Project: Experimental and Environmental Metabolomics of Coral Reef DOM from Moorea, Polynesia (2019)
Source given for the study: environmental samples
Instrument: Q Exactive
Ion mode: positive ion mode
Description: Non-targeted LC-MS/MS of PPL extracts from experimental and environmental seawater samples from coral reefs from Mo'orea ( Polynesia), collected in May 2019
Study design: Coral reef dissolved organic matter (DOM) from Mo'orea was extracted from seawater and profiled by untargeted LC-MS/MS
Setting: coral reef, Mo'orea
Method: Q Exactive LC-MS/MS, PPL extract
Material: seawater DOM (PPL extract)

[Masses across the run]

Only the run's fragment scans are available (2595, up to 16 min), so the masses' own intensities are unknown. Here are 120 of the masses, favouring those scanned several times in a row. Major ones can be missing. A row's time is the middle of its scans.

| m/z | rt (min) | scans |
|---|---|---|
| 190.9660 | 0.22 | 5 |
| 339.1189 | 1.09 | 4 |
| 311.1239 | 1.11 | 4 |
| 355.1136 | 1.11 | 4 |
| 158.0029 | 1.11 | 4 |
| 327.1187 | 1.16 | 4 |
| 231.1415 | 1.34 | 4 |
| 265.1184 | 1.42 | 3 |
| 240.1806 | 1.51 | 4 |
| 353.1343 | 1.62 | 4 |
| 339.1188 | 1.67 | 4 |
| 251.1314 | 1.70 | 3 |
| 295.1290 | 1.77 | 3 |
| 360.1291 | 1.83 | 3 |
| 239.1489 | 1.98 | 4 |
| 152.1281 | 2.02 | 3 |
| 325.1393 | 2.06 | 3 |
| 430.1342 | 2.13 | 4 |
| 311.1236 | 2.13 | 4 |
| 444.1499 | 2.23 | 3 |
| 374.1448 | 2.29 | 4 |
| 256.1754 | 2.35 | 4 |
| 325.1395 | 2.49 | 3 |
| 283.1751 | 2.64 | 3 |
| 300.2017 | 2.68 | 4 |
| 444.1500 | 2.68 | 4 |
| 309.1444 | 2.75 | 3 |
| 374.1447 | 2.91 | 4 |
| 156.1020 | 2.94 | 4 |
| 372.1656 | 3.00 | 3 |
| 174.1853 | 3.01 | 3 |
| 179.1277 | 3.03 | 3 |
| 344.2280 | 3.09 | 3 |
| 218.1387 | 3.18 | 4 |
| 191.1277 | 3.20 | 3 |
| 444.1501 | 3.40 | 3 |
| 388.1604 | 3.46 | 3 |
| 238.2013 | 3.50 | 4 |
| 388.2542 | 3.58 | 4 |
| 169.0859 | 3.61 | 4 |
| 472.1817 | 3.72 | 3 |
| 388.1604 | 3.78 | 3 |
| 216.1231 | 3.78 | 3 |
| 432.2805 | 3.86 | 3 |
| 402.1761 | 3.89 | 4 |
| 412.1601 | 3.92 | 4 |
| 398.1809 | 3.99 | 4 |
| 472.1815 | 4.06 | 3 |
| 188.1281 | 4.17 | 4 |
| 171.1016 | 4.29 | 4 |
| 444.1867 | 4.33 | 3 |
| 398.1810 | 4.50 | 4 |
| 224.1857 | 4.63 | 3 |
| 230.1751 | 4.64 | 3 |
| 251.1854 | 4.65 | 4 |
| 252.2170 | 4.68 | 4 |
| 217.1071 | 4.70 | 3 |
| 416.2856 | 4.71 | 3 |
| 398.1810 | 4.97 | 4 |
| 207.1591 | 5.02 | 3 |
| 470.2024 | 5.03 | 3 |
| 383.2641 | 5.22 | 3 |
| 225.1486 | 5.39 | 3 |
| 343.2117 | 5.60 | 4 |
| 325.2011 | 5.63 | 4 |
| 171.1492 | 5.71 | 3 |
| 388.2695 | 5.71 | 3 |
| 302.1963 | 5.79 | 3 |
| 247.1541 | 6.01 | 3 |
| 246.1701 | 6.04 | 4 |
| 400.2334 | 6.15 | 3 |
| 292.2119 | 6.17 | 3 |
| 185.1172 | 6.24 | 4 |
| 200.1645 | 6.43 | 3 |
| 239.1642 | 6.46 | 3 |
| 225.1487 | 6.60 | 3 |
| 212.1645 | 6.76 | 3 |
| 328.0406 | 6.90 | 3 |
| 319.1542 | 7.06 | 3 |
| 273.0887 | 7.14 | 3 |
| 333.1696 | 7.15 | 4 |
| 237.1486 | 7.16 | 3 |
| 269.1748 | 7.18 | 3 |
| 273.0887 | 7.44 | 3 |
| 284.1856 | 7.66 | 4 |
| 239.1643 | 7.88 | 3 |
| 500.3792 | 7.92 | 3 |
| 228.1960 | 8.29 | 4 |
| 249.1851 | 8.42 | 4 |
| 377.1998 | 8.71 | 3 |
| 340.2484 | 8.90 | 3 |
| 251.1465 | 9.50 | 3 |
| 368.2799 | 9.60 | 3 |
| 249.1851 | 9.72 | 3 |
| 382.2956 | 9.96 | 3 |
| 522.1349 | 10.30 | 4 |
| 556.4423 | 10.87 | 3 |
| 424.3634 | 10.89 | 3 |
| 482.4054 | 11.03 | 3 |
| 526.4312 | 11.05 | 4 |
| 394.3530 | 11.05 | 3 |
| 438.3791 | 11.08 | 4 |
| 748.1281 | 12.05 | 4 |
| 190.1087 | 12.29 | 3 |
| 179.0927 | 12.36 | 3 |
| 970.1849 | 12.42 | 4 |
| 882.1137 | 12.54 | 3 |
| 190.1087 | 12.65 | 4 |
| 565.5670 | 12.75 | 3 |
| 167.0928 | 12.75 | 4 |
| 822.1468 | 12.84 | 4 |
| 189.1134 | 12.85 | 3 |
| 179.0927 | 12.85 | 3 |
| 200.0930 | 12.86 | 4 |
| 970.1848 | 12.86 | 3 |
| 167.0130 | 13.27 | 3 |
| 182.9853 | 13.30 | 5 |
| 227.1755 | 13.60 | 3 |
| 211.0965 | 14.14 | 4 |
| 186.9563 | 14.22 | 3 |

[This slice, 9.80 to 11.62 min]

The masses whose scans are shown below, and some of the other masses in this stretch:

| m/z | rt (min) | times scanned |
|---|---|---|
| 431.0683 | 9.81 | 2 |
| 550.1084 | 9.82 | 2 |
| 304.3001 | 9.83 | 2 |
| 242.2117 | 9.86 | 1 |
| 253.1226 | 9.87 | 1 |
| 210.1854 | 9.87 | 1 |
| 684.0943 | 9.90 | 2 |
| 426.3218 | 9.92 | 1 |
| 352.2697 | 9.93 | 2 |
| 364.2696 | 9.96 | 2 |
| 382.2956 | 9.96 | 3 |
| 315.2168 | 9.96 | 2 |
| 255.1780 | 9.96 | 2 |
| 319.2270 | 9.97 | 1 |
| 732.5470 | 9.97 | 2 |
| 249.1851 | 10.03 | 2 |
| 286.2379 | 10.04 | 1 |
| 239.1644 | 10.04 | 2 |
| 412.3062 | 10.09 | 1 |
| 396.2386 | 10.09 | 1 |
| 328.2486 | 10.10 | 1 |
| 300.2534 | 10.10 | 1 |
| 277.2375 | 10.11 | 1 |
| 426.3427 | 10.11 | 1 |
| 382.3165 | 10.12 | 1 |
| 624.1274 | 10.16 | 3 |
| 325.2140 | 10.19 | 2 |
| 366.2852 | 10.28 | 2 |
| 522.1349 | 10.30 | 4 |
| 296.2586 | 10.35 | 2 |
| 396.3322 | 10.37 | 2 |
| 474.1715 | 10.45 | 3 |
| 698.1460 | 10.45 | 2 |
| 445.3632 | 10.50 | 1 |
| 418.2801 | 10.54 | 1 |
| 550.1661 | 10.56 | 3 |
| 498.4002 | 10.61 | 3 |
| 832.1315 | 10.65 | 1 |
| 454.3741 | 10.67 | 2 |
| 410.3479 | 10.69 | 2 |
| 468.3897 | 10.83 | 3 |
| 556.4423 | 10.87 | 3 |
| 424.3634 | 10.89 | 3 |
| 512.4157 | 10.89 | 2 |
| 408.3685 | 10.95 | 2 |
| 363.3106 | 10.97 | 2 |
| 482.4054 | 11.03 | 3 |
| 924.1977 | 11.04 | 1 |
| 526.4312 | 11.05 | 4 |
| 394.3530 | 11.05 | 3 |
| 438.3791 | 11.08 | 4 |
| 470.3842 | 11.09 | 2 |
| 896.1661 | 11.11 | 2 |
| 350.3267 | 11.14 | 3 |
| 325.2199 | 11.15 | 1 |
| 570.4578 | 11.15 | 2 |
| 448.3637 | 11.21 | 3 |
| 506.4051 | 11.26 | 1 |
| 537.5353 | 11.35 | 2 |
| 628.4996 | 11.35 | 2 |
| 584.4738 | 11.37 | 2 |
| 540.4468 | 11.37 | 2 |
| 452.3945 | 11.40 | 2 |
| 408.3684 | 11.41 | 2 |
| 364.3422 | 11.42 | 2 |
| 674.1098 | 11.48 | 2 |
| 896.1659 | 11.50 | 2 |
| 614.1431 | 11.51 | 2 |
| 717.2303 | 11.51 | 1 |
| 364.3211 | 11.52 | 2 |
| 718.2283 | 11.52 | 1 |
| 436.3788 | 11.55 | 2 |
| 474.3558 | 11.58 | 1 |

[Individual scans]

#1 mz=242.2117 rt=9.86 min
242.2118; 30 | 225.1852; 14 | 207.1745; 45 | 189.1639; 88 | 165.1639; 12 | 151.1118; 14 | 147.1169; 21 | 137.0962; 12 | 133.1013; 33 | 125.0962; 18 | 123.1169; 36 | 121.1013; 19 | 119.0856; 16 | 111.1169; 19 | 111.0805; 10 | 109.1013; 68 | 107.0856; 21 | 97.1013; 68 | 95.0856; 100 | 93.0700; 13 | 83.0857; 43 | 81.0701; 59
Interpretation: The ion is C14H28NO2+. Confidence 1.00.
Peak assignments: 81.0701: C6H9+; 83.0857: C6H11+; 93.0700: C7H9+; 95.0856: C7H11+; 97.1013: C7H13+; 107.0856: C8H11+; 109.1013: C8H13+; 111.0805: C7H11O+; 111.1169: C8H15+; 119.0856: C9H11+; 121.1013: C9H13+; 123.1169: C9H15+; 125.0962: C8H13O+; 133.1013: C10H13+; 147.1169: C11H15+; 165.1639: C12H21+ loss of C2H7NO2; 189.1639: C14H21+ loss of 2 H2O + NH3; 207.1745: C14H23O+ loss of H2O + NH3; 225.1852: C14H25O2+ loss of NH3; 242.2118: C14H28NO2+ (precursor)

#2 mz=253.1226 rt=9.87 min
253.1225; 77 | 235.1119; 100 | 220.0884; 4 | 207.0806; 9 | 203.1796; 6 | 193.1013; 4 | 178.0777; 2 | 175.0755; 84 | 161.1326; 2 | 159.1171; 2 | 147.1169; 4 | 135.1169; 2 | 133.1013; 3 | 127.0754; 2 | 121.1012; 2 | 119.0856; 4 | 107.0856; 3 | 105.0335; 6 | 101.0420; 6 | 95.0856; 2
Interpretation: Likely formula C17H16O2 ([M+H]+, ion C17H17O2+). Confidence 0.97.
Peak assignments: 105.0335: C7H5O+; 175.0755: C11H11O2+ loss of C6H6; 207.0806: C15H11O+ loss of C2H6O; 235.1119: C17H15O+ loss of H2O; 253.1225: C17H17O2+ (precursor)

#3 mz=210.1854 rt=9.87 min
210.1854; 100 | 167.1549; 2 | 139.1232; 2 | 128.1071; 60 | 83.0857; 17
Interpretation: Likely formula C13H23NO ([M+H]+, ion C13H24NO+). Confidence 0.91.
Peak assignments: 83.0857: C6H11+; 128.1071: C7H14NO+ loss of C6H10; 210.1854: C13H24NO+ (precursor)

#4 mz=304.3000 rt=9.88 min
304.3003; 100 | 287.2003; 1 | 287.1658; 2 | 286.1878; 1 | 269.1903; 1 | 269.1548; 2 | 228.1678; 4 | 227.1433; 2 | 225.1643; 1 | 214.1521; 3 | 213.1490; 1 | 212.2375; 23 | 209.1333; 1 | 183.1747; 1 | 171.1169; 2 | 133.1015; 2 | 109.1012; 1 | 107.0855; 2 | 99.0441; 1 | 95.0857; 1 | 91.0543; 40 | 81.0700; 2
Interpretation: [M]+ of C21H38N: Benzododecinium, CCCCCCCCCCCC[N+](C)(C)Cc1ccccc1, or an isomer much like it. Confidence 0.92.
Peak assignments: 91.0543: C7H7+; 107.0855: C8H11+; 133.1015: C10H13+; 212.2375: C14H30N+ loss of C7H8; 304.3003: C21H38N+ (precursor)

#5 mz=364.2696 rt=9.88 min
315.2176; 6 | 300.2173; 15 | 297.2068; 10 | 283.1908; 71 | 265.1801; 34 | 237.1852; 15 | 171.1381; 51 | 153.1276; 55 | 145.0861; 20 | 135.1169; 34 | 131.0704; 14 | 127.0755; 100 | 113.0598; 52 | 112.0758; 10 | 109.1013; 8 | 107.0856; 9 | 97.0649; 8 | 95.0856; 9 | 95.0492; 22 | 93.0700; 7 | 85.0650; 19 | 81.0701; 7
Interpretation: Likely formula C18H34O6 ([M+NH4]+, ion C18H38NO6+). Confidence 0.98.
Peak assignments: 81.0701: C6H9+; 85.0650: C5H9O+; 93.0700: C7H9+; 95.0492: C6H7O+; 95.0856: C7H11+; 97.0649: C6H9O+; 107.0856: C8H11+; 109.1013: C8H13+; 113.0598: C6H9O2+; 127.0755: C7H11O2+; 131.0704: C6H11O3+; 135.1169: C10H15+; 145.0861: C7H13O3+; 153.1276: C10H17O+; 171.1381: C10H19O2+; 237.1852: C15H25O2+; 265.1801: C16H25O3+; 283.1908: C16H27O4+; 297.2068: C17H29O4+; 300.2173: C16H30NO4+; 315.2176: C17H31O5+

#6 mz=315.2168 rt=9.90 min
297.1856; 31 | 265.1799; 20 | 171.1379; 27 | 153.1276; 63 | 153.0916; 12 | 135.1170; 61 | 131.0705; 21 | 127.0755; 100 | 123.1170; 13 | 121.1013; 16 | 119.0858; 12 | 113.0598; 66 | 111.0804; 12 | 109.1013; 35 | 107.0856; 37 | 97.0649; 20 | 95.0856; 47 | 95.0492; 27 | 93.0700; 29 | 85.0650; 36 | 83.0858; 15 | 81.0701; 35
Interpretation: The ion is C17H31O5+. Confidence 0.96.
Peak assignments: 81.0701: C6H9+; 83.0858: C6H11+; 85.0650: C5H9O+; 93.0700: C7H9+; 95.0492: C6H7O+; 95.0856: C7H11+; 97.0649: C6H9O+; 107.0856: C8H11+; 109.1013: C8H13+; 111.0804: C7H11O+; 113.0598: C6H9O2+; 119.0858: C9H11+; 121.1013: C9H13+; 123.1170: C9H15+; 127.0755: C7H11O2+; 131.0705: C6H11O3+; 135.1170: C10H15+; 153.0916: C9H13O2+; 153.1276: C10H17O+; 171.1379: C10H19O2+; 265.1799: C16H25O3+

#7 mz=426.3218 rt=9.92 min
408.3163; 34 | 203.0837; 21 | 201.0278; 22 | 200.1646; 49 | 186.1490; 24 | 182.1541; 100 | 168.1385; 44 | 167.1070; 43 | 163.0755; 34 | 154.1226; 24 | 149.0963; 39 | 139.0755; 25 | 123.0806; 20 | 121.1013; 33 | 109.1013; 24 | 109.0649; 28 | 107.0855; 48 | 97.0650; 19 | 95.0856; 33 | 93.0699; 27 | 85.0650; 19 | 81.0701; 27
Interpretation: The ion is C24H44NO5+. Confidence 0.91.
Peak assignments: 81.0701: C6H9+; 85.0650: C5H9O+; 93.0699: C7H9+; 95.0856: C7H11+; 97.0650: C6H9O+; 107.0855: C8H11+; 109.0649: C7H9O+; 109.1013: C8H13+; 121.1013: C9H13+; 123.0806: C8H11O+; 139.0755: C8H11O2+; 149.0963: C10H13O+; 154.1226: C9H16NO+; 163.0755: C10H11O2+; 167.1070: C10H15O2+; 168.1385: C10H18NO+; 182.1541: C11H20NO+; 186.1490: C10H20NO2+; 200.1646: C11H22NO2+

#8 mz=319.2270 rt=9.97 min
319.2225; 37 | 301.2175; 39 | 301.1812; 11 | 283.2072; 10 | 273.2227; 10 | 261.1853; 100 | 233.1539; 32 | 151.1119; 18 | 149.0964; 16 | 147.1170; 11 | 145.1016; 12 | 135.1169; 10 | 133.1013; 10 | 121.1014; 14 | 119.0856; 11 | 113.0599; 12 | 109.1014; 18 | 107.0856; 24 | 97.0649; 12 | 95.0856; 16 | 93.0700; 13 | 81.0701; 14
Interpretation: The ion is C20H31O3+. Confidence 1.00.
Peak assignments: 81.0701: C6H9+; 93.0700: C7H9+; 95.0856: C7H11+; 97.0649: C6H9O+; 107.0856: C8H11+; 109.1014: C8H13+; 113.0599: C6H9O2+; 119.0856: C9H11+; 121.1014: C9H13+; 133.1013: C10H13+; 135.1169: C10H15+; 145.1016: C11H13+; 147.1170: C11H15+; 149.0964: C10H13O+; 151.1119: C10H15O+; 233.1539: C15H21O2+ loss of C5H10O; 261.1853: C17H25O2+ loss of C3H6O

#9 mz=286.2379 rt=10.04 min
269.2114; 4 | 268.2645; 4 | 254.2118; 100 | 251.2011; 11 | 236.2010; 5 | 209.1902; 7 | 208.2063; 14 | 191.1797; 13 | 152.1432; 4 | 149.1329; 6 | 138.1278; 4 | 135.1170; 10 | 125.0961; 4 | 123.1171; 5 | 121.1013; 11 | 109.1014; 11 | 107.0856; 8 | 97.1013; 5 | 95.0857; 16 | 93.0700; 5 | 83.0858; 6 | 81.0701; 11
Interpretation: The ion is C16H32NO3+. Confidence 1.00.
Peak assignments: 81.0701: C6H9+; 83.0858: C6H11+; 93.0700: C7H9+; 95.0857: C7H11+; 97.1013: C7H13+; 107.0856: C8H11+; 109.1014: C8H13+; 121.1013: C9H13+; 123.1171: C9H15+; 125.0961: C8H13O+; 135.1170: C10H15+; 149.1329: C11H17+; 152.1432: C10H18N+; 191.1797: C14H23+; 208.2063: C14H26N+ loss of C2H6O3; 209.1902: C14H25O+ loss of C2H7NO2; 236.2010: C15H26NO+; 251.2011: C16H27O2+ loss of H2O + NH3; 254.2118: C15H28NO2+ loss of CH4O

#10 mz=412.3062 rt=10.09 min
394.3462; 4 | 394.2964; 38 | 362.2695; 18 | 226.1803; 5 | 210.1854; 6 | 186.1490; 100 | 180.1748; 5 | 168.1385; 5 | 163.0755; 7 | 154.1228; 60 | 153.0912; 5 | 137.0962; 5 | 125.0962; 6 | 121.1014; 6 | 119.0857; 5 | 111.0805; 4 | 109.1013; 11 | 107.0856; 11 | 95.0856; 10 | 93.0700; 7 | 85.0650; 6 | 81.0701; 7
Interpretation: Likely formula C23H41NO5 ([M+H]+, ion C23H42NO5+). Confidence 0.96.
Peak assignments: 81.0701: C6H9+; 85.0650: C5H9O+; 93.0700: C7H9+; 95.0856: C7H11+; 107.0856: C8H11+; 109.1013: C8H13+; 111.0805: C7H11O+; 119.0857: C9H11+; 121.1014: C9H13+; 125.0962: C8H13O+; 137.0962: C9H13O+; 153.0912: C9H13O2+; 154.1228: C9H16NO+; 163.0755: C10H11O2+; 168.1385: C10H18NO+; 180.1748: C12H22N+; 186.1490: C10H20NO2+; 210.1854: C13H24NO+; 226.1803: C13H24NO2+; 362.2695: C22H36NO3+; 394.2964: C23H40NO4+ loss of H2O

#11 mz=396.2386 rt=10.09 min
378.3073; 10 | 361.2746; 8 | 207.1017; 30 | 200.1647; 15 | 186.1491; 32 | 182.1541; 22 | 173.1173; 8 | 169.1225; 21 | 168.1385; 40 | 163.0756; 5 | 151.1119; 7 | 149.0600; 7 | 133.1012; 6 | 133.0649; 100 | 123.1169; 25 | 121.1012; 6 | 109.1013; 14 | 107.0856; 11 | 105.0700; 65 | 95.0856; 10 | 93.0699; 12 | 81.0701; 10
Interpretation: The ion is C21H34NO6+. Confidence 0.97.
Peak assignments: 81.0701: C6H9+; 93.0699: C7H9+; 95.0856: C7H11+; 105.0700: C8H9+; 107.0856: C8H11+; 109.1013: C8H13+; 121.1012: C9H13+; 123.1169: C9H15+; 133.0649: C9H9O+; 133.1012: C10H13+; 149.0600: C9H9O2+; 151.1119: C10H15O+; 163.0756: C10H11O2+; 168.1385: C10H18NO+; 169.1225: C10H17O2+; 173.1173: C9H17O3+; 182.1541: C11H20NO+; 186.1491: C10H20NO2+; 200.1647: C11H22NO2+; 207.1017: C12H15O3+

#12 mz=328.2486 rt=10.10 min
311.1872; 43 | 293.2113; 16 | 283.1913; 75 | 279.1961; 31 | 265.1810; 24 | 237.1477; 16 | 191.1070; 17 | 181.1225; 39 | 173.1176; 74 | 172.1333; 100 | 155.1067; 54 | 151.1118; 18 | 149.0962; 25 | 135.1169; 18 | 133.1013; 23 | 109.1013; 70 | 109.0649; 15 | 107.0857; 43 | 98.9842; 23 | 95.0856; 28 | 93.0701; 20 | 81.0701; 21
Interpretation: The ion is C18H34NO4+. Confidence 0.99.
Peak assignments: 81.0701: C6H9+; 93.0701: C7H9+; 95.0856: C7H11+; 107.0857: C8H11+; 109.0649: C7H9O+; 109.1013: C8H13+; 133.1013: C10H13+; 135.1169: C10H15+; 149.0962: C10H13O+; 151.1118: C10H15O+; 155.1067: C9H15O2+; 172.1333: C9H18NO2+; 173.1176: C9H17O3+; 181.1225: C11H17O2+; 265.1810: C16H25O3+; 279.1961: C17H27O3+; 283.1913: C16H27O4+ loss of C2H7N; 293.2113: C18H29O3+ loss of H2O + NH3

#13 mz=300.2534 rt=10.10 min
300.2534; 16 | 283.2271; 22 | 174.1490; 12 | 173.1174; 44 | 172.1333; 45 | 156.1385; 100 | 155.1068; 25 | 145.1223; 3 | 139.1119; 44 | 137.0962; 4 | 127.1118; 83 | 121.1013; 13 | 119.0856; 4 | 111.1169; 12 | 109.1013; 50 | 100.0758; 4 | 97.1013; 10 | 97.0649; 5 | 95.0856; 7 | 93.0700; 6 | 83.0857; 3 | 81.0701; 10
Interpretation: The ion is C17H34NO3+. Confidence 0.99.
Peak assignments: 81.0701: C6H9+; 93.0700: C7H9+; 95.0856: C7H11+; 97.0649: C6H9O+; 97.1013: C7H13+; 109.1013: C8H13+; 111.1169: C8H15+; 121.1013: C9H13+; 127.1118: C8H15O+; 139.1119: C9H15O+; 155.1068: C9H15O2+; 156.1385: C9H18NO+; 172.1333: C9H18NO2+; 173.1174: C9H17O3+; 174.1490: C9H20NO2+; 283.2271: C17H31O3+ loss of NH3; 300.2534: C17H34NO3+ (precursor)

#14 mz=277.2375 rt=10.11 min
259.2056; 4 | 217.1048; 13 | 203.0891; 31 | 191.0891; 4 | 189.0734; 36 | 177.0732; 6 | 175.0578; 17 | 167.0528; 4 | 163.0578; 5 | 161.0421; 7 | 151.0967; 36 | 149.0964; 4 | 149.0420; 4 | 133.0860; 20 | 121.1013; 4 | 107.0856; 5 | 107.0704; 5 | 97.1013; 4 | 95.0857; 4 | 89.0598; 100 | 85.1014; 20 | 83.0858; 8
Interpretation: Likely formula C15H32O4 ([M+H]+, ion C15H33O4+). Confidence 0.99.
Structure candidates for C15H32O4 [M+H]+, most likely first: 0.17 2-[2-(2-nonoxyethoxy)ethoxy]ethanol, CCCCCCCCCOCCOCCOCCO; 0.83 other
Peak assignments: 83.0858: C6H11+; 85.1014: C6H13+; 97.1013: C7H13+; 107.0704: C4H11O3+; 107.0856: C8H11+; 151.0967: C6H15O4+

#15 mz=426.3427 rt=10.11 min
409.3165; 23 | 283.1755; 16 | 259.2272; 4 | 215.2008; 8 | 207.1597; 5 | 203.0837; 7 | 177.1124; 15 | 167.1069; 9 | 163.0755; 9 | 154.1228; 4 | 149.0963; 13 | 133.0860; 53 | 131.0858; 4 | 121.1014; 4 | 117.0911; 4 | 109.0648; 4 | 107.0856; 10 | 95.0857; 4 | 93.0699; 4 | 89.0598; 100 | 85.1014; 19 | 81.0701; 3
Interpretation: Likely formula C21H44O7 ([M+NH4]+, ion C21H48NO7+). Confidence 0.97.
Structure candidates for C21H44O7 [M+NH4]+, most likely first: 0.49 CCCCCCCCCOCCOCCOCCOCCOCCOCCO; 0.51 other
Peak assignments: 85.1014: C6H13+; 89.0598: C4H9O2+; 93.0699: C7H9+; 107.0856: C8H11+; 133.0860: C6H13O3+; 149.0963: C10H13O+; 163.0755: C10H11O2+; 167.1069: C10H15O2+; 177.1124: C8H17O4+; 207.1597: C10H23O4+; 215.2008: C13H27O2+; 283.1755: C12H27O7+; 409.3165: C21H45O7+ loss of NH3

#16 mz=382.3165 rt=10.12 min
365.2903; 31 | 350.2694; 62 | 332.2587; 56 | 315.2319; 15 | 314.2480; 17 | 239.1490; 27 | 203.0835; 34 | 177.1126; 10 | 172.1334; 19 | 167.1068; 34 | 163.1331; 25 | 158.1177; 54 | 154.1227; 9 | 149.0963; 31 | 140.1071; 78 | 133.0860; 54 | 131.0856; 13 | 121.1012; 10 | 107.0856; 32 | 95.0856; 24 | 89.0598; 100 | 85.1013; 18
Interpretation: The ion is C19H44NO6+. Confidence 1.00. Likely class: Organooxygen compounds.
Peak assignments: 85.1013: C6H13+; 89.0598: C4H9O2+; 95.0856: C7H11+; 107.0856: C8H11+; 121.1012: C9H13+; 131.0856: C10H11+; 133.0860: C6H13O3+; 149.0963: C10H13O+; 154.1227: C9H16NO+; 158.1177: C8H16NO2+; 163.1331: C8H19O3+; 167.1068: C10H15O2+; 172.1334: C9H18NO2+; 177.1126: C8H17O4+; 239.1490: C10H23O6+; 365.2903: C19H41O6+ loss of NH3

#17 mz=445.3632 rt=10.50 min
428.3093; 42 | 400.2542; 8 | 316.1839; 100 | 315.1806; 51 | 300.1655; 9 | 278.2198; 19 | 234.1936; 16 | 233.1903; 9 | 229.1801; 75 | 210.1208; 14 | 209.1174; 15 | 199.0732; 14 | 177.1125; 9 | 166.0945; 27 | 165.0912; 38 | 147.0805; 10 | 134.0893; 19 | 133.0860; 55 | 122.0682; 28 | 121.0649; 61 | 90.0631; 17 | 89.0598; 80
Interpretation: The ion is C24H49N2O5+. This ion alone may not settle the call. Confidence 0.93.
Peak assignments: 121.0649: C8H9O+; 147.0805: C10H11O+; 165.0912: C10H13O2+; 209.1174: C12H17O3+; 229.1801: C13H25O3+; 233.1903: C16H25O+

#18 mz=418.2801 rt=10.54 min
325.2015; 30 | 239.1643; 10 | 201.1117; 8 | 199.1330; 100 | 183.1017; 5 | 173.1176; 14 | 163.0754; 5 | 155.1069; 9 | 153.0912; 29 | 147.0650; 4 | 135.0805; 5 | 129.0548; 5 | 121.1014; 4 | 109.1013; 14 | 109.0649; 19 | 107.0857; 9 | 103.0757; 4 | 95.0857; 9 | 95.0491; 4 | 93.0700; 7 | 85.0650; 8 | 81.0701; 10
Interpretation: Tentative composition C21H40NO7+. Confidence 0.81.
Structure candidates for C21H36O7 [M+NH4]+, most likely first: 0.08 Bonactin, CCC(O)CC1CCC(C(C)C(=O)OC(C)CC2CCC(C(C)C(=O)O)O2)O1; 0.07 C=CC(C)(CCC=C(C)C(O)CC=C(C)C)OC1OC(CO)C(O)C(O)C1O; 0.05 C=CC(C)(O)CCC=C(C)CCC=C(C)COC1OC(CO)C(O)C(O)C1O; 0.80 other
Peak assignments: 81.0701: C6H9+; 85.0650: C5H9O+; 93.0700: C7H9+; 95.0491: C6H7O+; 95.0857: C7H11+; 103.0757: C5H11O2+; 107.0857: C8H11+; 109.0649: C7H9O+; 109.1013: C8H13+; 121.1014: C9H13+; 129.0548: C6H9O3+; 135.0805: C9H11O+; 147.0650: C6H11O4+; 153.0912: C9H13O2+; 155.1069: C9H15O2+; 163.0754: C10H11O2+; 173.1176: C9H17O3+; 183.1017: C10H15O3+; 199.1330: C11H19O3+; 201.1117: C10H17O4+; 239.1643: C14H23O3+; 325.2015: C18H29O5+

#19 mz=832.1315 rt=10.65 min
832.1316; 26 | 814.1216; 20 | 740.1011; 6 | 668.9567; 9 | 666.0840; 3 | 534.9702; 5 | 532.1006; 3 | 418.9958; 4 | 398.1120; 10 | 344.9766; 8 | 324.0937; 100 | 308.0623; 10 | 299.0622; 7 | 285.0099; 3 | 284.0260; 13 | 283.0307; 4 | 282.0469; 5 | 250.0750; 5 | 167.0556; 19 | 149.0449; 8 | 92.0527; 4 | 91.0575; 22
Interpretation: Losses from the precursor: H2O to 814.1216. By mass alone: 149.0449 C5H9O5+. No confident formula. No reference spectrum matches.

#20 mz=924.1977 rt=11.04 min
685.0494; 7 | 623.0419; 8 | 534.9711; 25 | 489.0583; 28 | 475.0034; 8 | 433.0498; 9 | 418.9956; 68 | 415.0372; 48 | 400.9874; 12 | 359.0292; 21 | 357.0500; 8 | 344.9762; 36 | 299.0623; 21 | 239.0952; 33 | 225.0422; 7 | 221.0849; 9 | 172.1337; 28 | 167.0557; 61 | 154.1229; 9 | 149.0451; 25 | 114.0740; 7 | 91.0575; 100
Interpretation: By mass alone: 172.1337 C9H18NO2+, 154.1229 C9H16NO+. No confident formula. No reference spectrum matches.

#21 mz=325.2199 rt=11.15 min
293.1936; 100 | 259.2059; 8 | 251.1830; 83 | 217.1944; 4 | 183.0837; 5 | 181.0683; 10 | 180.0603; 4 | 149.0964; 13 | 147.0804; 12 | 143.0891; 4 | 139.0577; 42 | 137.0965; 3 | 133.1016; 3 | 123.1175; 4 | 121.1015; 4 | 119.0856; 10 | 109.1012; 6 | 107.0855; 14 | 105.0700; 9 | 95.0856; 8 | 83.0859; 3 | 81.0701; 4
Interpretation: Losses from the precursor: CH4O to 293.1936. Formula candidates: C19H33O2S+ 0.84. Top candidate: [M+H]+ of C19H32O2S. If C19H33O2S+: fragment formulas: 293.1936 C18H29OS+, 259.2059 C18H27O+, 251.1830 C16H27S+, 217.1944 C16H25+, 183.0837 C10H15OS+, 181.0683 C10H13OS+, 149.0964 C10H13O+, 147.0804 C10H11O+, 143.0891 C8H15S+, 139.0577 C8H11S+, 123.1175 C9H15+, 119.0856 C9H11+, 109.1012 C8H13+, 107.0855 C8H11+, 105.0700 C8H9+, 95.0856 C7H11+. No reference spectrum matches.

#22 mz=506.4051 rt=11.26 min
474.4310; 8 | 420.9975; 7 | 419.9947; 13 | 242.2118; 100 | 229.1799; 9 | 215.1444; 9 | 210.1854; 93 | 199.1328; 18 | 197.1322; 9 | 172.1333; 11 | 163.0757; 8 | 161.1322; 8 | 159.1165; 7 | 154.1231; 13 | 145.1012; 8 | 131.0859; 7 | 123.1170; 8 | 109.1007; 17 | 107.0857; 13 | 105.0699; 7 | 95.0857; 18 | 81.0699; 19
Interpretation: Tentative composition C27H56NO7+. This ion alone may not settle the call. Confidence 0.64.
Peak assignments: 81.0699: C6H9+; 95.0857: C7H11+; 105.0699: C8H9+; 107.0857: C8H11+; 109.1007: C8H13+; 123.1170: C9H15+; 131.0859: C10H11+; 145.1012: C11H13+; 154.1231: C9H16NO+; 159.1165: C12H15+; 161.1322: C12H17+; 163.0757: C10H11O2+; 172.1333: C9H18NO2+; 197.1322: C15H17+; 199.1328: C11H19O3+; 210.1854: C13H24NO+; 229.1799: C13H25O3+; 242.2118: C14H28NO2+

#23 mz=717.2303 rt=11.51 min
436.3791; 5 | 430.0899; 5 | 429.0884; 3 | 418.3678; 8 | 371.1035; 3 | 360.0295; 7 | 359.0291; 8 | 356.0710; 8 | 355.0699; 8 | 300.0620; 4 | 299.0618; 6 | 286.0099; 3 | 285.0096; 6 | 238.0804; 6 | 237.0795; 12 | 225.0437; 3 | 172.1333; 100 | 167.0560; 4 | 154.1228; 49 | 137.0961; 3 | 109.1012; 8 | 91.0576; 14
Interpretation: By mass alone: 172.1333 C9H18NO2+, 154.1228 C9H16NO+, 109.1012 C8H13+. No confident formula. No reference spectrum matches.

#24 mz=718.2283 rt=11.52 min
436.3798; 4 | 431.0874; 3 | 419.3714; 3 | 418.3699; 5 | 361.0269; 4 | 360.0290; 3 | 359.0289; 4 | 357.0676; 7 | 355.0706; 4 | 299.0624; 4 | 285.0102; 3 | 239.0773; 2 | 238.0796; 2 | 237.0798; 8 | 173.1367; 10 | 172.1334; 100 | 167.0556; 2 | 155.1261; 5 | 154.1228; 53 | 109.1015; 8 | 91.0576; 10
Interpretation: By mass alone: 172.1334 C9H18NO2+, 154.1228 C9H16NO+, 109.1015 C8H13+. No confident formula. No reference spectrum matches.

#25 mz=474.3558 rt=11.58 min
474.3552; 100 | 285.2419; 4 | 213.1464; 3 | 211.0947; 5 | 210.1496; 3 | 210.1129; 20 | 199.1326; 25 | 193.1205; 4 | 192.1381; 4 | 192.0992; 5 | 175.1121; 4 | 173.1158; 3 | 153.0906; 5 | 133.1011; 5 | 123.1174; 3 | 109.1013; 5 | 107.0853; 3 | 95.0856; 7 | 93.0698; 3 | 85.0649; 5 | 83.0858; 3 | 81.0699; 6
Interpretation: Tentative composition C27H49NNaO4+. This ion alone may not settle the call. Confidence 0.51.
Peak assignments: 81.0699: C6H9+; 83.0858: C6H11+; 85.0649: C5H9O+; 93.0698: C7H9+; 95.0856: C7H11+; 107.0853: C8H11+; 109.1013: C8H13+; 123.1174: C9H15+; 133.1011: C10H13+; 153.0906: C9H13O2+; 175.1121: C12H15O+; 192.0992: C9H15NNaO2+; 192.1381: C12H18NO+; 193.1205: C10H18NaO2+; 199.1326: C11H19O3+; 210.1129: C11H16NO3+; 210.1496: C12H20NO2+; 211.0947: C9H16NaO4+; 213.1464: C10H22NaO3+; 285.2419: C17H33O3+; 474.3552: C27H49NNaO4+ (precursor)

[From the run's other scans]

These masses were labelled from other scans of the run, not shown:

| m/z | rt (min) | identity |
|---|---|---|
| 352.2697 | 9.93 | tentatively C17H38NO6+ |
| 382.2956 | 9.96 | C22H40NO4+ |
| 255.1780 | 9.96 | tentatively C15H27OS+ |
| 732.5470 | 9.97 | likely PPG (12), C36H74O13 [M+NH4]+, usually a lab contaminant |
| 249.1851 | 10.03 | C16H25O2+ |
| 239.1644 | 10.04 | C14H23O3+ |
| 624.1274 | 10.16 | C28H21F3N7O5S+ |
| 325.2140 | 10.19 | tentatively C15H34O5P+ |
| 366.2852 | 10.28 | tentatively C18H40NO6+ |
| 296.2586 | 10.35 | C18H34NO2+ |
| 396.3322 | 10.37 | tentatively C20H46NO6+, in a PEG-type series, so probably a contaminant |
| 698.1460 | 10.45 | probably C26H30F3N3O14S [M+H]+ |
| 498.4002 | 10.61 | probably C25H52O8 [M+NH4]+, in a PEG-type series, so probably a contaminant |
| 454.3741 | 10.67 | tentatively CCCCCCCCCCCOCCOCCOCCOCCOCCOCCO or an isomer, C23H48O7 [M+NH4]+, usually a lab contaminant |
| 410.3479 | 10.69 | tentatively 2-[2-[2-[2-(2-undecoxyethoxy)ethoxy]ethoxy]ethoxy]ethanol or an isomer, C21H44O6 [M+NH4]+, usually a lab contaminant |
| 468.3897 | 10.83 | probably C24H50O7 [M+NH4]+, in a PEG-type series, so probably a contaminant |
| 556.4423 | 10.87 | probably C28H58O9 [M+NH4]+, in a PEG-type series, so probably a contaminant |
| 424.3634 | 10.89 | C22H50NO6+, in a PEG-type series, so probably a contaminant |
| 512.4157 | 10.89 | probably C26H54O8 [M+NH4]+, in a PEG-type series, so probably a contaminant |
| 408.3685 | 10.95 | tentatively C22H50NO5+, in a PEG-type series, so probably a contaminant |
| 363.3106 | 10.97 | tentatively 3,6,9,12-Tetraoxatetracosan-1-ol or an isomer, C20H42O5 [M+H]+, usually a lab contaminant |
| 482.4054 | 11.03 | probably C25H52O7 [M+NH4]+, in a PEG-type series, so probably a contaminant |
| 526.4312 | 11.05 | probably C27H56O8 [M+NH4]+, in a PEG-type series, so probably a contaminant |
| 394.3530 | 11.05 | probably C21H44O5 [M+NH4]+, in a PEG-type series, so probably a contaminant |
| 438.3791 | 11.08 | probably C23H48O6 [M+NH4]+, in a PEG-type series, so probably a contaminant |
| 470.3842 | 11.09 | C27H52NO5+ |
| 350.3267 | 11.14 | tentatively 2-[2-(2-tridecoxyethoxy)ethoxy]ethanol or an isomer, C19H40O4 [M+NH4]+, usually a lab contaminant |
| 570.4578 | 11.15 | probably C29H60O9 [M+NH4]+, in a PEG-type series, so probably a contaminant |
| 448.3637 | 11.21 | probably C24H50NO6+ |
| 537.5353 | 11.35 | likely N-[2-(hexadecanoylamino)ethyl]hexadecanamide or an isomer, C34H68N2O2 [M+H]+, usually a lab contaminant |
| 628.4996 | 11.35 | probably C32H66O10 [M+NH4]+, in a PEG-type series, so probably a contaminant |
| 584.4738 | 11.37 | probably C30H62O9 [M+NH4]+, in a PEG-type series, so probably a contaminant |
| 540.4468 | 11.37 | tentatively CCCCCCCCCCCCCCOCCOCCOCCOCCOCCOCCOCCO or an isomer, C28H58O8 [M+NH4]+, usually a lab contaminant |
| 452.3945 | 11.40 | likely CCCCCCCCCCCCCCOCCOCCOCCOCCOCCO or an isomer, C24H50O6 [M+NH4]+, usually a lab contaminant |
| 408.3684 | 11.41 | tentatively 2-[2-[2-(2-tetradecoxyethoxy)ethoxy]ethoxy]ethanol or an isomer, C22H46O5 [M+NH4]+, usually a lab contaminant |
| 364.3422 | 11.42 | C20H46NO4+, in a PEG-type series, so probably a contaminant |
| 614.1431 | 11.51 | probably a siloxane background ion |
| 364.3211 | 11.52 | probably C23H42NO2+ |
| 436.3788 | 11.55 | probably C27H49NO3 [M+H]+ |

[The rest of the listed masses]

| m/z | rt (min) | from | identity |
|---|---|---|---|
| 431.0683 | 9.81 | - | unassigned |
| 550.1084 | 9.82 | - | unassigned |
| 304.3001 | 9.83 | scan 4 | Benzododecinium or an isomer, C21H38N [M]+, usually a lab contaminant |
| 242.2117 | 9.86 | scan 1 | C14H28NO2+ |
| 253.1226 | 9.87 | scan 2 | probably C17H16O2 [M+H]+ |
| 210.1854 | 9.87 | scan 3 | probably C13H23NO [M+H]+ |
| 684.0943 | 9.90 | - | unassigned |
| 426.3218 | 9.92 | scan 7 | C24H44NO5+ |
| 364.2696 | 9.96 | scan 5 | probably C18H34O6 [M+NH4]+ |
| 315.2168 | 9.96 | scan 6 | C17H31O5+ |
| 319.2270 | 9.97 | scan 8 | C20H31O3+ |
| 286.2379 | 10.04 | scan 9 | C16H32NO3+ |
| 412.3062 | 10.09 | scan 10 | probably C23H41NO5 [M+H]+ |
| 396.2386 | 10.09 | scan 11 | C21H34NO6+ |
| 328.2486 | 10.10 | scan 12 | C18H34NO4+ |
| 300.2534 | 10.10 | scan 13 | C17H34NO3+ |
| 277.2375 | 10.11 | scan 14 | probably C15H32O4 [M+H]+ |
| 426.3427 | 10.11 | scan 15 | probably C21H44O7 [M+NH4]+ |
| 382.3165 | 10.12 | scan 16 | C19H44NO6+ |
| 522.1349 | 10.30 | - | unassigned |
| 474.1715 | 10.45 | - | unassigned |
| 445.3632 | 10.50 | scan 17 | probably C24H49N2O5+ |
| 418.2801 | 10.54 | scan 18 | tentatively C21H40NO7+ |
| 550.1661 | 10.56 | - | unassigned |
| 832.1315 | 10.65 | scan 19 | unassigned |
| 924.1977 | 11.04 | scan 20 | unassigned |
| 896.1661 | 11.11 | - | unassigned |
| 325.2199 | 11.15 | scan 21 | unassigned |
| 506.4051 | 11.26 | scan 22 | tentatively C27H56NO7+ |
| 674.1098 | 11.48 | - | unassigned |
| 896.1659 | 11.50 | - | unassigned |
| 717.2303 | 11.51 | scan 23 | unassigned |
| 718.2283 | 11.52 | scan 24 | unassigned |
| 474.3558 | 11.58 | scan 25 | tentatively C27H49NNaO4+ |